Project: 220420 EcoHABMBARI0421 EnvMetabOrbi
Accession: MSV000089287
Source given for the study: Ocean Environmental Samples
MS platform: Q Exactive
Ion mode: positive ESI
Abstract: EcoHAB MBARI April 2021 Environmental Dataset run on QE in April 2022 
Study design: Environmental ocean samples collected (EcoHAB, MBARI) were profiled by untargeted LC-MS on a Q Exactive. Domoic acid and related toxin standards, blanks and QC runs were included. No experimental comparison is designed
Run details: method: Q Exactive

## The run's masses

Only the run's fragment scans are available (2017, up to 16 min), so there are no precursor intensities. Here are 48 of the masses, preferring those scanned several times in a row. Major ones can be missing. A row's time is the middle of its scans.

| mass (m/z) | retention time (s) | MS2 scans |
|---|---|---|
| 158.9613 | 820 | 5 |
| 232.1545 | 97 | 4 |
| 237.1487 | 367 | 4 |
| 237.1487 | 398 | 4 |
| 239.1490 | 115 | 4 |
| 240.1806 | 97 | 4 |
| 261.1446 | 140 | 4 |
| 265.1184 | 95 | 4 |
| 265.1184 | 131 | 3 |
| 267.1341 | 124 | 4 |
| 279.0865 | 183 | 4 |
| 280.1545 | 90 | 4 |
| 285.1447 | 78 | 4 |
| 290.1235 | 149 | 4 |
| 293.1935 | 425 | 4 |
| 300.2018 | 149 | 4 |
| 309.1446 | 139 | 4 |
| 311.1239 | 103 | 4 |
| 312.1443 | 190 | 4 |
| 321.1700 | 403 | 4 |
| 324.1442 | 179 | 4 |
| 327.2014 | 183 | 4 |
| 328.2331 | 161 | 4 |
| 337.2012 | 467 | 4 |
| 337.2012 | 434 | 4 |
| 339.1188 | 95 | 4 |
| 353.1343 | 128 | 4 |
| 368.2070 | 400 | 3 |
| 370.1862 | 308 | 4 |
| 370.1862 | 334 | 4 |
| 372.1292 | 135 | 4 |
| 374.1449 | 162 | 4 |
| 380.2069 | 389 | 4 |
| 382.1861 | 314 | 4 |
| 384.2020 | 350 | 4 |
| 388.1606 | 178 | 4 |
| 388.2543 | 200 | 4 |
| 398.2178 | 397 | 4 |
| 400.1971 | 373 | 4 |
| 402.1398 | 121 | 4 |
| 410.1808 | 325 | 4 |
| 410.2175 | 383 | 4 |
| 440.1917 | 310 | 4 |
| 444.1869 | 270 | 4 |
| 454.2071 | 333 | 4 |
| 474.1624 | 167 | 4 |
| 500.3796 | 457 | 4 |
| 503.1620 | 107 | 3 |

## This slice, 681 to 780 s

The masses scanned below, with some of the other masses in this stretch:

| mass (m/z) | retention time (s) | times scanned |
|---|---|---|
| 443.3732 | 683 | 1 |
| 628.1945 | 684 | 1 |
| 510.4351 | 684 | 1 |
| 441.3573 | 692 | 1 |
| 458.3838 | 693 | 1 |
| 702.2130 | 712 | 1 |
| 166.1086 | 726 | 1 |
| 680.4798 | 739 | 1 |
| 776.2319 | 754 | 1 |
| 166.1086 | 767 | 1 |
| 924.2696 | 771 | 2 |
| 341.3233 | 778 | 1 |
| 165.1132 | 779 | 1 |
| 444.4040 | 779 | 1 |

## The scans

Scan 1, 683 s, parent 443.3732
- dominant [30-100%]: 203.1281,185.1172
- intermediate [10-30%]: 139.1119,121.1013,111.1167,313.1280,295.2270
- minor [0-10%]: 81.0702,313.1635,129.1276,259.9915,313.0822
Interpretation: C26H51O5+; most likely C26H50O5 as [M+H]+. No structure assigned. (p = 0.94). Likely class: Fatty Acyls.
Peak assignments: 81.0702 C6H9+ | 111.1167 C8H15+ | 121.1013 C9H13+ | 129.1276 C8H17O+ | 139.1119 C9H15O+ | 185.1172 C10H17O3+ | 203.1281 C10H19O4+

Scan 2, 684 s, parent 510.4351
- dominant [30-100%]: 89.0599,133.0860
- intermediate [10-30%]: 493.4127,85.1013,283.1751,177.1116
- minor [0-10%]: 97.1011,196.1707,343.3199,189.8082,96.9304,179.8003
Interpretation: C27H60NO7+; most likely C27H56O7 as [M+NH4]+. No structure assigned. (p = 0.97). Likely class: Organooxygen compounds.
Possible structures for C27H56O7 [M+NH4]+ (probability): CCCCCCCCCCCCCCCOCCOCCOCCOCCOCCOCCO, p=0.50 | something else, p=0.50
Peak assignments: 85.1013 C6H13+ | 97.1011 C7H13+ | 196.1707 C12H22NO+ | 283.1751 C12H27O7+

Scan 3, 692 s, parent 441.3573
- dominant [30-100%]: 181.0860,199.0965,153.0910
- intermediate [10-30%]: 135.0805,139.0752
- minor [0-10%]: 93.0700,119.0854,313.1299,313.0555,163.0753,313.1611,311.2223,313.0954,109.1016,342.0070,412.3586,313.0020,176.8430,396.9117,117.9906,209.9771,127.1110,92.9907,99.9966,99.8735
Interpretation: C26H49O5+; most likely C26H48O5 as [M+H]+. No structure assigned. (p = 0.87).
Peak assignments: 93.0700 C7H9+ | 119.0854 C9H11+ | 135.0805 C9H11O+ | 139.0752 C8H11O2+ | 153.0910 C9H13O2+ | 181.0860 C10H13O3+ | 199.0965 C10H15O4+

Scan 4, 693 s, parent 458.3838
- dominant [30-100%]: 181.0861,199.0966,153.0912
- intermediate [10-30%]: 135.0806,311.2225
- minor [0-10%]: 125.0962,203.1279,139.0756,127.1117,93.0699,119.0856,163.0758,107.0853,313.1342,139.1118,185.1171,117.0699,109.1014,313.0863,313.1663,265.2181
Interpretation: Comes out with scan 3, and together they fit one molecule, C26H48O5, as [M+H]+ there and [M+NH4]+ here. So this ion is probably C26H52NO5+.
Peak assignments: 125.0962 C8H13O+ | 127.1117 C8H15O+ | 135.0806 C9H11O+ | 139.0756 C8H11O2+ | 153.0912 C9H13O2+ | 181.0861 C10H13O3+ | 199.0966 C10H15O4+ | 203.1279 C10H19O4+

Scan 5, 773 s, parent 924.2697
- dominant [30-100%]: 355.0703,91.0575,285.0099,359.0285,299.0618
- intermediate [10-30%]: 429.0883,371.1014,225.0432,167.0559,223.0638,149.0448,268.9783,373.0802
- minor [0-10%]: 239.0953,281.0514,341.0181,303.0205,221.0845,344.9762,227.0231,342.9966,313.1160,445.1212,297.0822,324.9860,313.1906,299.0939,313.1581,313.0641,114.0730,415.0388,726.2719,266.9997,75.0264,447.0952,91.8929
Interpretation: Likely siloxane background ion. (p = 0.95)

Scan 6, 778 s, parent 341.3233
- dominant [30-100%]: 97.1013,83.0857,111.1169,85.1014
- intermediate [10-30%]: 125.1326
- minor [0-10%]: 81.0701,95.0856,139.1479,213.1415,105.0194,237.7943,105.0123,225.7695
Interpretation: C22H45S+; most likely C22H44S as [M+H]+. No structure assigned. (p = 0.84).
Peak assignments: 81.0701 C6H9+ | 83.0857 C6H11+ | 85.1014 C6H13+ | 95.0856 C7H11+ | 97.1013 C7H13+ | 111.1169 C8H15+ | 125.1326 C9H17+ | 139.1479 C10H19+

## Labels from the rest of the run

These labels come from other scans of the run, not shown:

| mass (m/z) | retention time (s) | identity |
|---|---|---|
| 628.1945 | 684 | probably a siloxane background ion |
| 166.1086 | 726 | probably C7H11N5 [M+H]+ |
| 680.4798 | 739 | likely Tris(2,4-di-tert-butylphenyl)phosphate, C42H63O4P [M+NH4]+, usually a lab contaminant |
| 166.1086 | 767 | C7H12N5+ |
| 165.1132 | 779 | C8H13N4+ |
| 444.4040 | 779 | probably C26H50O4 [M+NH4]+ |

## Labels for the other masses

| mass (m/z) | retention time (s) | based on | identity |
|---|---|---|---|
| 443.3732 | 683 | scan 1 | probably C26H50O5 [M+H]+ |
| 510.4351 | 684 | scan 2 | probably C27H56O7 [M+NH4]+ |
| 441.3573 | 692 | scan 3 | probably C26H48O5 [M+H]+ |
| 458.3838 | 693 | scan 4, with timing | probably [M+NH4]+ of the molecule that gives 441.3573 (C26H48O5) |
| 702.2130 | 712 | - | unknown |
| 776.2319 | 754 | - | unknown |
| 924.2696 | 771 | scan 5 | probably a siloxane background ion |
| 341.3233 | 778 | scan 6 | probably C22H44S [M+H]+ |

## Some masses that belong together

- At 692 s, 2 masses probably come from one molecule, C26H48O5: 441.3573 [M+H]+ and 458.3838 [M+NH4]+.